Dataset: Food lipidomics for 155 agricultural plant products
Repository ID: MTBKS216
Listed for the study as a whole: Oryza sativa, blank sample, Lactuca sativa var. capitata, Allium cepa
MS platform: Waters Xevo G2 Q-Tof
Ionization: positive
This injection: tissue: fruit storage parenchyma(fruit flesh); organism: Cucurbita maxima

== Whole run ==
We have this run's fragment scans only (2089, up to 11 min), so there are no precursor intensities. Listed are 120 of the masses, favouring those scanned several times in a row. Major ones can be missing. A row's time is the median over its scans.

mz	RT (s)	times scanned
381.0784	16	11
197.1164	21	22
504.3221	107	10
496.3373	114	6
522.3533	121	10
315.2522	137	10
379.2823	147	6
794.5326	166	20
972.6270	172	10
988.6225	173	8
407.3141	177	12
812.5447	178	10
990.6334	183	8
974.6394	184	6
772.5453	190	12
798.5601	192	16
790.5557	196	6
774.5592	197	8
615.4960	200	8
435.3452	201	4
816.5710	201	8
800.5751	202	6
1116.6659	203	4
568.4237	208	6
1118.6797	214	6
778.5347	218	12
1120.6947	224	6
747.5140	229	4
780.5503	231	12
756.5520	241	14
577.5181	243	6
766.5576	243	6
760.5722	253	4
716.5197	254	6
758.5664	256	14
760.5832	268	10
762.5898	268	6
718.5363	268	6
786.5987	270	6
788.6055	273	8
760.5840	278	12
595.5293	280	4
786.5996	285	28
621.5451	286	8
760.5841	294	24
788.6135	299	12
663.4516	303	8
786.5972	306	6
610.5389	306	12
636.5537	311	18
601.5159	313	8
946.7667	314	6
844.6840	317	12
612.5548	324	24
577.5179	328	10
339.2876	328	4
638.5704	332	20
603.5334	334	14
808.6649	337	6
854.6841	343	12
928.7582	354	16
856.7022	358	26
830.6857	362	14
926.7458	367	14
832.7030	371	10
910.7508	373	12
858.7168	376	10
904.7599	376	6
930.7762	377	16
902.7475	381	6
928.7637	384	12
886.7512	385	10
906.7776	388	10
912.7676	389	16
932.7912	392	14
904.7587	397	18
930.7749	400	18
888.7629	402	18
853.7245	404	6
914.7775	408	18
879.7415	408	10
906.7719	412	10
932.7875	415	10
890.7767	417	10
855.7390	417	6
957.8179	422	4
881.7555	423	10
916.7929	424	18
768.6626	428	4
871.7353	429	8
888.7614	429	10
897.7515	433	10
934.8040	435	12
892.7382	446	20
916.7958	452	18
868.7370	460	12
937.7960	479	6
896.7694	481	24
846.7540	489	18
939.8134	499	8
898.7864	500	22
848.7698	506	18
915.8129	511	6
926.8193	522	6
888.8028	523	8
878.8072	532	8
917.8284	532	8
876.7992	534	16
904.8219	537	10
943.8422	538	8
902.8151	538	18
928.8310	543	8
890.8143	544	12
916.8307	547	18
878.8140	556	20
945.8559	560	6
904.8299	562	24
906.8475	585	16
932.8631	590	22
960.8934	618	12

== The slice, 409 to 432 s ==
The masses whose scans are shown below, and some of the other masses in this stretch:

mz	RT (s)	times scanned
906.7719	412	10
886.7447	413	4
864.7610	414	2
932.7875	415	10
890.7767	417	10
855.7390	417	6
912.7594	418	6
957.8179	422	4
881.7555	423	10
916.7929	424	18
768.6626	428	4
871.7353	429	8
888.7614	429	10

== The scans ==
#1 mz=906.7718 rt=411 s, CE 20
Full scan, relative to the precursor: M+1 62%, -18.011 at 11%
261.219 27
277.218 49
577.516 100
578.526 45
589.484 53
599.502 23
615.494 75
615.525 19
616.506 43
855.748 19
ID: C55H100O8, [M+NH4]+: TG 52:3;O2 or an isomer (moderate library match). Sum composition; the individual chains are not resolved.
Peak assignments: 277.218 C18H29O2+ | 577.516 C37H69O4+ | 589.484 C37H65O5+ | 616.506 C39H68O5+•

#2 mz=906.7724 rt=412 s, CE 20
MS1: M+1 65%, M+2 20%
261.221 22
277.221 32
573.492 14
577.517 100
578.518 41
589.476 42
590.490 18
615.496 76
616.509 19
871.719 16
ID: Composition C55H104NO8+; not identified further. Confidence 0.98.
Peak assignments: 261.221 C18H29O+ | 573.492 C37H65O4+ | 577.517 C37H69O4+ | 590.490 C37H66O5+• | 616.509 C39H68O5+•

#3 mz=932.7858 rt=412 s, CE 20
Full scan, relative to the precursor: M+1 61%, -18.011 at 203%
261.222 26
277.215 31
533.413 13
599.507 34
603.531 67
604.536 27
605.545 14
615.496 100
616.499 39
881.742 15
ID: [M+NH4]+ of C57H102O8. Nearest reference: TG 54:4;O2; the fit is partial.
Peak assignments: 261.222 C18H29O+ | 277.215 C18H29O2+ | 599.507 C39H67O4+ | 603.531 C39H71O4+ | 615.496 C39H67O5+

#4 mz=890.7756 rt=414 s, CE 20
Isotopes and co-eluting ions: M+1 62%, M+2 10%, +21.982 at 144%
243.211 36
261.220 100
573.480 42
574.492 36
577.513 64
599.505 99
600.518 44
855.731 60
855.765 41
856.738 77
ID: Composition C55H104NO7+; not identified further. Confidence 0.98. Likely class: Glycerolipids.
Peak assignments: 243.211 C18H27+ | 261.220 C18H29O+ | 574.492 C37H66O4+• | 600.518 C35H70NO6+ | 855.765 C55H101NO5+• | 856.738 C54H98NO6+

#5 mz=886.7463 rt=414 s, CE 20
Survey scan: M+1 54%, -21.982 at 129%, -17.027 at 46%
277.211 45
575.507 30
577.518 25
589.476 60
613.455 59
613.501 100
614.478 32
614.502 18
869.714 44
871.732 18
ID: Tentative composition C55H100NO7+. The call may need more than this one scan.

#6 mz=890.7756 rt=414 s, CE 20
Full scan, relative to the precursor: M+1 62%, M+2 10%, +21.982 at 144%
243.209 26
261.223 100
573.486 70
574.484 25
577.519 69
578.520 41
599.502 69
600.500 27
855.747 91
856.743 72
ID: Composition C55H104NO7+; not identified further. Confidence 0.98. Likely class: Glycerolipids.
Peak assignments: 261.223 C18H29O+ | 573.486 C37H65O4+ | 574.484 C36H64NO4+ | 577.519 C37H69O4+ | 855.747 C55H99O6+ (loss of H2O + NH3) | 856.743 C54H98NO6+

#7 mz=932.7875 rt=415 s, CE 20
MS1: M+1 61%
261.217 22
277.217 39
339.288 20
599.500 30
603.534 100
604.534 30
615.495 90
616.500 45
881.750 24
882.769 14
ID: Composition C57H106NO8+; not identified further. Confidence 0.97.
Peak assignments: 277.217 C18H29O2+ | 339.288 C21H39O3+ | 599.500 C39H67O4+ | 603.534 C39H71O4+ | 604.534 C38H70NO4+ | 615.495 C39H67O5+ | 881.750 C56H99NO6+•

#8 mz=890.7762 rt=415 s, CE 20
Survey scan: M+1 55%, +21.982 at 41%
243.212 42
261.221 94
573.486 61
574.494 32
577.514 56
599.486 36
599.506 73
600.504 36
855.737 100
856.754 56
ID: Composition C55H104NO7+; not identified further. Confidence 0.98.
Peak assignments: 243.212 C18H27+ | 261.221 C18H29O+ | 573.486 C37H65O4+ | 574.494 C37H66O4+• | 599.486 C35H67O7+ | 856.754 C55H100O6+•

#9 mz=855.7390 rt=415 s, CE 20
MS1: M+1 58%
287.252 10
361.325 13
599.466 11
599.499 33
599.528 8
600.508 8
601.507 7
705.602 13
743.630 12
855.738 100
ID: Composition C55H99O6+; not identified further. A better scan would help confirm this.

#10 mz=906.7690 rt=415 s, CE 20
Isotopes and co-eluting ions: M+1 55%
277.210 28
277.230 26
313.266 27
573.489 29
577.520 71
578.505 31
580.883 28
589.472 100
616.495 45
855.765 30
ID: Composition C55H104NO8+; not identified further. Confidence 0.96. Likely class: Glycerolipids. A better scan would help confirm this.
Peak assignments: 573.489 C37H65O4+ | 577.520 C37H69O4+ | 589.472 C36H63NO5+•

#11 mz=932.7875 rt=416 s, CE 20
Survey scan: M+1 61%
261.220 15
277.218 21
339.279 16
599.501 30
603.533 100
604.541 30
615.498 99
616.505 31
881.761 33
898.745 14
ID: Level 3: C57H102O8 | [M+NH4]+ | TG 54:4;O2 or isomer. Only the total of carbons and double bonds is known.
Peak assignments: 261.220 C18H29O+ | 599.501 C39H67O4+ | 603.533 C39H71O4+ | 604.541 C39H72O4+• | 615.498 C39H67O5+ | 616.505 C39H68O5+• | 898.745 C56H100NO7+

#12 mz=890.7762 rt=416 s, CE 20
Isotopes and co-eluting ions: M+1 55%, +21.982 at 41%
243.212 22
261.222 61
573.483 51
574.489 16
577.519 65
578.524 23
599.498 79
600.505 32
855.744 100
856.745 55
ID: Composition C55H104NO7+; not identified further. Confidence 0.98.
Peak assignments: 243.212 C18H27+ | 261.222 C18H29O+ | 577.519 C37H69O4+ | 855.744 C55H99O6+ (loss of H2O + NH3) | 856.745 C54H98NO6+

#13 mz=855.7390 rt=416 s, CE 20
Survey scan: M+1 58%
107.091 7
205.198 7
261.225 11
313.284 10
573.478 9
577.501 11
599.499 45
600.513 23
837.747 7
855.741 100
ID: Tentative composition C55H99O6+.

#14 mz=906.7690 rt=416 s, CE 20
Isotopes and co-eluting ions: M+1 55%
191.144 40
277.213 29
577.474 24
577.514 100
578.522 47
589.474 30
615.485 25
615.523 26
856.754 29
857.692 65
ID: Composition C55H104NO8+; not identified further. A better scan would help confirm this.

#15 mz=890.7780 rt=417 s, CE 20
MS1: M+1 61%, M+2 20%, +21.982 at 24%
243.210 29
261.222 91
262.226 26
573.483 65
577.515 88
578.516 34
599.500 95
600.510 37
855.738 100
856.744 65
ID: Composition C55H104NO7+; not identified further. Confidence 0.98.
Peak assignments: 243.210 C18H27+ | 261.222 C18H29O+ | 600.510 C39H68O4+• | 855.738 C55H99O6+ (loss of H2O + NH3) | 856.744 C54H98NO6+

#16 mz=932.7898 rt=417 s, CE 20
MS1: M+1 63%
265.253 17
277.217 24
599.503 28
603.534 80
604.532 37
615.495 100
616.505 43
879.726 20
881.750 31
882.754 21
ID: Tentative composition C57H106NO8+. Confidence 0.86.
Peak assignments: 265.253 C18H33O+ | 277.217 C18H29O2+ | 599.503 C39H67O4+ | 603.534 C39H71O4+ | 604.532 C38H70NO4+ | 615.495 C39H67O5+ | 616.505 C39H68O5+• | 881.750 C56H99NO6+• | 882.754 C56H100NO6+

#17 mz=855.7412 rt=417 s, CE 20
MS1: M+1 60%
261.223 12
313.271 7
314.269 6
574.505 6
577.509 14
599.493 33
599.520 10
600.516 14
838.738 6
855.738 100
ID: Composition C55H99O6+; not identified further. A better scan would help confirm this.

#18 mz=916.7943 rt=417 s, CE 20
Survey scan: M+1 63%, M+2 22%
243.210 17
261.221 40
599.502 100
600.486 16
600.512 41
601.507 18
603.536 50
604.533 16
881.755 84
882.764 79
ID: Tentative composition C57H106NO7+.
Peak assignments: 243.210 C18H27+ | 261.221 C18H29O+ | 599.502 C39H67O4+ | 600.486 C34H66NO7+ | 600.512 C39H68O4+• | 603.536 C39H71O4+ | 604.533 C38H70NO4+ | 881.755 C57H101O6+ (loss of H2O + NH3) | 882.764 C57H102O6+•

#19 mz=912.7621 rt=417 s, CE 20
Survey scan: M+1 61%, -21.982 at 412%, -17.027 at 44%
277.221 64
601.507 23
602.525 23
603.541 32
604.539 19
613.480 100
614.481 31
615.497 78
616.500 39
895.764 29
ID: Composition C55H103NNaO7+; not identified further. Another ion of the same compound would help confirm this. Confidence 0.96.
Peak assignments: 613.480 C37H66NaO5+ | 895.764 C55H102NNaO6+•

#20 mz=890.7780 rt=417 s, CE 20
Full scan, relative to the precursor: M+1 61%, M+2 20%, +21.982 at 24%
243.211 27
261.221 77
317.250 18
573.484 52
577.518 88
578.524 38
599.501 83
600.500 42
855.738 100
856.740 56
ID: Composition C55H104NO7+; not identified further. Confidence 0.98. Likely class: Glycerolipids.
Peak assignments: 243.211 C18H27+ | 261.221 C18H29O+ | 317.250 C21H33O2+ | 577.518 C37H69O4+ | 855.738 C55H99O6+ (loss of H2O + NH3) | 856.740 C54H98NO6+

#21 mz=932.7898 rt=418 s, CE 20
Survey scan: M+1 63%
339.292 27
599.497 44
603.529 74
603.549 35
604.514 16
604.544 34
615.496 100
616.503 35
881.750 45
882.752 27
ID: Tentative composition C57H106NO8+. Confidence 0.77.
Peak assignments: 604.514 C34H70NO7+ | 604.544 C39H72O4+• | 615.496 C39H67O5+ | 616.503 C39H68O5+• | 881.750 C56H99NO6+• | 882.752 C56H100NO6+

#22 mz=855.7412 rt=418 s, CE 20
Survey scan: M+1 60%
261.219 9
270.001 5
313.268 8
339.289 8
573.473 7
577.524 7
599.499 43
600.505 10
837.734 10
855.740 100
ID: C55H99O6+; most likely C55H98O6 as [M+H]+. No structure assigned. Confidence 0.80.
Peak assignments: 339.289 C21H39O3+ | 599.499 C39H67O4+ | 837.734 C55H97O5+ (loss of H2O) | 855.740 C55H99O6+ precursor

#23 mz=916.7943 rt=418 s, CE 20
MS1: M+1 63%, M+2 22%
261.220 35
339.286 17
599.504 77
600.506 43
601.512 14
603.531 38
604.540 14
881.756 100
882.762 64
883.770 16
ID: Tentative composition C57H106NO7+.
Peak assignments: 261.220 C18H29O+ | 599.504 C39H67O4+ | 603.531 C39H71O4+ | 604.540 C39H72O4+• | 881.756 C57H101O6+ (loss of H2O + NH3) | 882.762 C57H102O6+•

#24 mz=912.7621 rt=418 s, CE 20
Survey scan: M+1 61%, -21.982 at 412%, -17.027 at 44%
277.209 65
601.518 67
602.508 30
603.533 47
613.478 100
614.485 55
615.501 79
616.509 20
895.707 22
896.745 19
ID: Composition C55H103NNaO7+; not identified further. Another ion of the same compound would help confirm this. Confidence 0.96.
Peak assignments: 602.508 C36H69NNaO4+ | 613.478 C37H66NaO5+ | 614.485 C37H67NaO5+• | 615.501 C39H67O5+ | 616.509 C39H68O5+• | 896.745 C55H101NaO7+•

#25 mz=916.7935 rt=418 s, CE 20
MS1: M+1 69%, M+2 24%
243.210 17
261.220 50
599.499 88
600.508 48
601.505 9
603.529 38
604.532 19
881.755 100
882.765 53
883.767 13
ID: Tentative composition C57H106NO7+.
Peak assignments: 243.210 C18H27+ | 261.220 C18H29O+ | 600.508 C39H68O4+• | 604.532 C38H70NO4+ | 881.755 C57H101O6+ (loss of H2O + NH3) | 882.765 C57H102O6+•

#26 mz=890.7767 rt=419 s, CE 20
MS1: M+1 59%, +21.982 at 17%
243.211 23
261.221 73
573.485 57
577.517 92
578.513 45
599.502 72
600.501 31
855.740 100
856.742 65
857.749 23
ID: Composition C55H104NO7+; not identified further. Confidence 0.98. Likely class: Glycerolipids.
Peak assignments: 243.211 C18H27+ | 261.221 C18H29O+ | 573.485 C37H65O4+ | 577.517 C37H69O4+ | 578.513 C36H68NO4+ | 855.740 C55H99O6+ (loss of H2O + NH3) | 856.742 C54H98NO6+ | 857.749 C54H99NO6+•

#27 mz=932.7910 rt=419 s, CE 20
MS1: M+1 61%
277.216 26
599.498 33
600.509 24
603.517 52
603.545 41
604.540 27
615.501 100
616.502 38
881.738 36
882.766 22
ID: Tentative composition C57H106NO8+. Confidence 0.88. Likely class: Glycerolipids.
Peak assignments: 277.216 C18H29O2+ | 600.509 C39H68O4+• | 603.517 C35H71O7+ | 604.540 C39H72O4+• | 615.501 C39H67O5+

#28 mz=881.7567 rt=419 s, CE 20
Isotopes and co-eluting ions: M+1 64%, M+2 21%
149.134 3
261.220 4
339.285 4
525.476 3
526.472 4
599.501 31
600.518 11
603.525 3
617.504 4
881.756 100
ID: C57H101O6+; most likely C57H100O6 as [M+H]+. No structure assigned. Confidence 0.74. Likely class: Glycerolipids.
Peak assignments: 261.220 C18H29O+ | 526.472 C36H62O2+• | 599.501 C39H67O4+ | 881.756 C57H101O6+ precursor

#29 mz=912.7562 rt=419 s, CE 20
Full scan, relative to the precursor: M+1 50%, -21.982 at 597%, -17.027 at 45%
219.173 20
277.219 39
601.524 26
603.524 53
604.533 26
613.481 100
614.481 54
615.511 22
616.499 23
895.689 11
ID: Tentative composition C57H102NO7+. A better scan would help confirm this. Confidence 0.83.
Peak assignments: 219.173 C15H23O+ | 603.524 C38H69NO4+• | 604.533 C38H70NO4+ | 613.481 C39H65O5+ | 614.481 C38H64NO5+

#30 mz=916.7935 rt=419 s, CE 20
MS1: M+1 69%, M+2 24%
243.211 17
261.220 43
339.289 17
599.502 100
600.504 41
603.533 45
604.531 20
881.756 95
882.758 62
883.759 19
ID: Composition C57H106NO7+; not identified further. Confidence 0.94.
Peak assignments: 243.211 C18H27+ | 261.220 C18H29O+ | 339.289 C21H39O3+ | 599.502 C39H67O4+ | 603.533 C39H71O4+ | 604.531 C38H70NO4+ | 881.756 C57H101O6+ (loss of H2O + NH3) | 882.758 C56H100NO6+

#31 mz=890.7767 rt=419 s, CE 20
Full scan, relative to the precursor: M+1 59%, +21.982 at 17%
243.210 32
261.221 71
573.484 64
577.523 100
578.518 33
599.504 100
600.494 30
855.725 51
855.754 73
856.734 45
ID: Composition C55H104NO7+; not identified further. Confidence 0.98.
Peak assignments: 243.210 C18H27+ | 261.221 C18H29O+ | 573.484 C37H65O4+ | 577.523 C37H69O4+ | 578.518 C36H68NO4+ | 856.734 C54H98NO6+

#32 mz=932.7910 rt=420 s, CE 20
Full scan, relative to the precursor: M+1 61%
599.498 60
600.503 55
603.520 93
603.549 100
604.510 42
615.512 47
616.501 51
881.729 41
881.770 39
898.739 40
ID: Tentative composition C57H106NO8+. A better scan would help confirm this.

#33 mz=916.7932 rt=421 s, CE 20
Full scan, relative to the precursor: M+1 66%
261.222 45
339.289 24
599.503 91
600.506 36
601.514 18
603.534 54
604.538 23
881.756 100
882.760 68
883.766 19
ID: Composition C57H106NO7+; not identified further. Confidence 0.94. Likely class: Glycerolipids.
Peak assignments: 261.222 C18H29O+ | 339.289 C21H39O3+ | 599.503 C39H67O4+ | 603.534 C39H71O4+ | 881.756 C57H101O6+ (loss of H2O + NH3) | 882.760 C56H100NO6+ | 883.766 C56H101NO6+•

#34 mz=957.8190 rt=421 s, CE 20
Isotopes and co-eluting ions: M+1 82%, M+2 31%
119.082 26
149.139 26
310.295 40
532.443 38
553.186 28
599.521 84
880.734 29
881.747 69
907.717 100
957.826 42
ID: Composition C59H109N2O7+; not identified further. Another ion of the same compound would help confirm this. Confidence 0.95.
Peak assignments: 119.082 C4H11N2O2+ | 599.521 C36H71O6+ | 880.734 C56H98NO6+ | 881.747 C56H99NO6+• | 957.826 C59H109N2O7+ precursor

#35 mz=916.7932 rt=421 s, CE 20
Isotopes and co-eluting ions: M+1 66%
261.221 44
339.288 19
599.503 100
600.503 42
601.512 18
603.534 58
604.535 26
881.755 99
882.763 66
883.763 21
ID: Composition C57H106NO7+; not identified further. Confidence 0.94. Likely class: Glycerolipids.
Peak assignments: 261.221 C18H29O+ | 339.288 C21H39O3+ | 599.503 C39H67O4+ | 600.503 C38H66NO4+ | 603.534 C39H71O4+ | 881.755 C57H101O6+ (loss of H2O + NH3) | 882.763 C57H102O6+• | 883.763 C56H101NO6+•

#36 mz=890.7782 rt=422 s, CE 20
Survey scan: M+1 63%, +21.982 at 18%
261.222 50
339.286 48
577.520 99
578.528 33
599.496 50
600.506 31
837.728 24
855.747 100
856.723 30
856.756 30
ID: Composition C55H104NO7+; not identified further. Confidence 0.98. Likely class: Glycerolipids.
Peak assignments: 261.222 C18H29O+ | 577.520 C37H69O4+ | 837.728 C55H97O5+ (loss of 2 H2O + NH3) | 855.747 C55H99O6+ (loss of H2O + NH3) | 856.756 C55H100O6+•

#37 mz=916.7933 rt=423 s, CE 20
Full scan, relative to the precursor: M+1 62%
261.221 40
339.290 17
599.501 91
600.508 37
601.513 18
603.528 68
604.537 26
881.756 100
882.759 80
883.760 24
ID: Composition C57H106NO7+; not identified further. Confidence 0.94. Likely class: Glycerolipids.
Peak assignments: 261.221 C18H29O+ | 339.290 C21H39O3+ | 599.501 C39H67O4+ | 600.508 C39H68O4+• | 881.756 C57H101O6+ (loss of H2O + NH3) | 882.759 C56H100NO6+

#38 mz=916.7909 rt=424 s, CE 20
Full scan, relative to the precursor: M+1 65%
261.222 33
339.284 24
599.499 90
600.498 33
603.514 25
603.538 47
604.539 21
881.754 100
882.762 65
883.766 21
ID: Composition C57H106NO7+; not identified further. Confidence 0.94.
Peak assignments: 261.222 C18H29O+ | 599.499 C39H67O4+ | 600.498 C38H66NO4+ | 603.538 C39H71O4+ | 881.754 C57H101O6+ (loss of H2O + NH3) | 882.762 C57H102O6+•

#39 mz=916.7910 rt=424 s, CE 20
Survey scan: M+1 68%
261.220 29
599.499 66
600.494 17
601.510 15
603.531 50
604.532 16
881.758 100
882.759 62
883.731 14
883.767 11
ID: Composition C57H106NO7+; not identified further. Confidence 0.94.
Peak assignments: 261.220 C18H29O+ | 601.510 C38H67NO4+• | 603.531 C39H71O4+ | 604.532 C38H70NO4+ | 881.758 C57H101O6+ (loss of H2O + NH3) | 882.759 C56H100NO6+ | 883.767 C56H101NO6+•

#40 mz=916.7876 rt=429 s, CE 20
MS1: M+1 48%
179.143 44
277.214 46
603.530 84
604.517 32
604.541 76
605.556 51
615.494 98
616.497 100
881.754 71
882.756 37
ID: Composition C57H106NO7+; not identified further. A better scan would help confirm this. Confidence 0.94.
Peak assignments: 179.143 C12H19O+ | 604.517 C34H70NO7+ | 604.541 C39H72O4+• | 615.494 C39H67O5+ | 616.497 C38H66NO5+ | 881.754 C57H101O6+ (loss of H2O + NH3) | 882.756 C56H100NO6+

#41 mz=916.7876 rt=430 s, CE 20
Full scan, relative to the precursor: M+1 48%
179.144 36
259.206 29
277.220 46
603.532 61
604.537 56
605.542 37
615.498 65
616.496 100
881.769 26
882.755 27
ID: Composition C57H106NO7+; not identified further. Confidence 0.94. Likely class: Glycerolipids. A better scan would help confirm this.
Peak assignments: 179.144 C12H19O+ | 259.206 C18H27O+ | 603.532 C39H71O4+ | 615.498 C39H67O5+ | 616.496 C38H66NO5+ | 882.755 C56H100NO6+

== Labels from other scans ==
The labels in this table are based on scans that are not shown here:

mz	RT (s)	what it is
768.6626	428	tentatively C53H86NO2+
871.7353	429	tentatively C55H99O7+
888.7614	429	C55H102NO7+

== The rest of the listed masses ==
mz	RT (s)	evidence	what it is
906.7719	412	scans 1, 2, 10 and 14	tentatively TG 52:3;O2 or an isomer, C55H100O8 [M+NH4]+
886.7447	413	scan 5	tentatively C55H100NO7+
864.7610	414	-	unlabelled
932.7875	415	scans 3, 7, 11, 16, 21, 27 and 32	tentatively TG 54:4;O2 or an isomer, C57H102O8 [M+NH4]+
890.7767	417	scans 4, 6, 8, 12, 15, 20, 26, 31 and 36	C55H104NO7+
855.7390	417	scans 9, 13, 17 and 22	probably C55H98O6 [M+H]+
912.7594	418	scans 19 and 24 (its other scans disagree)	probably C55H103NNaO7+
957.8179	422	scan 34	probably C59H109N2O7+
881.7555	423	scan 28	probably C57H100O6 [M+H]+
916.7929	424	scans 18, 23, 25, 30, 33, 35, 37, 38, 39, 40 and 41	tentatively C57H106NO7+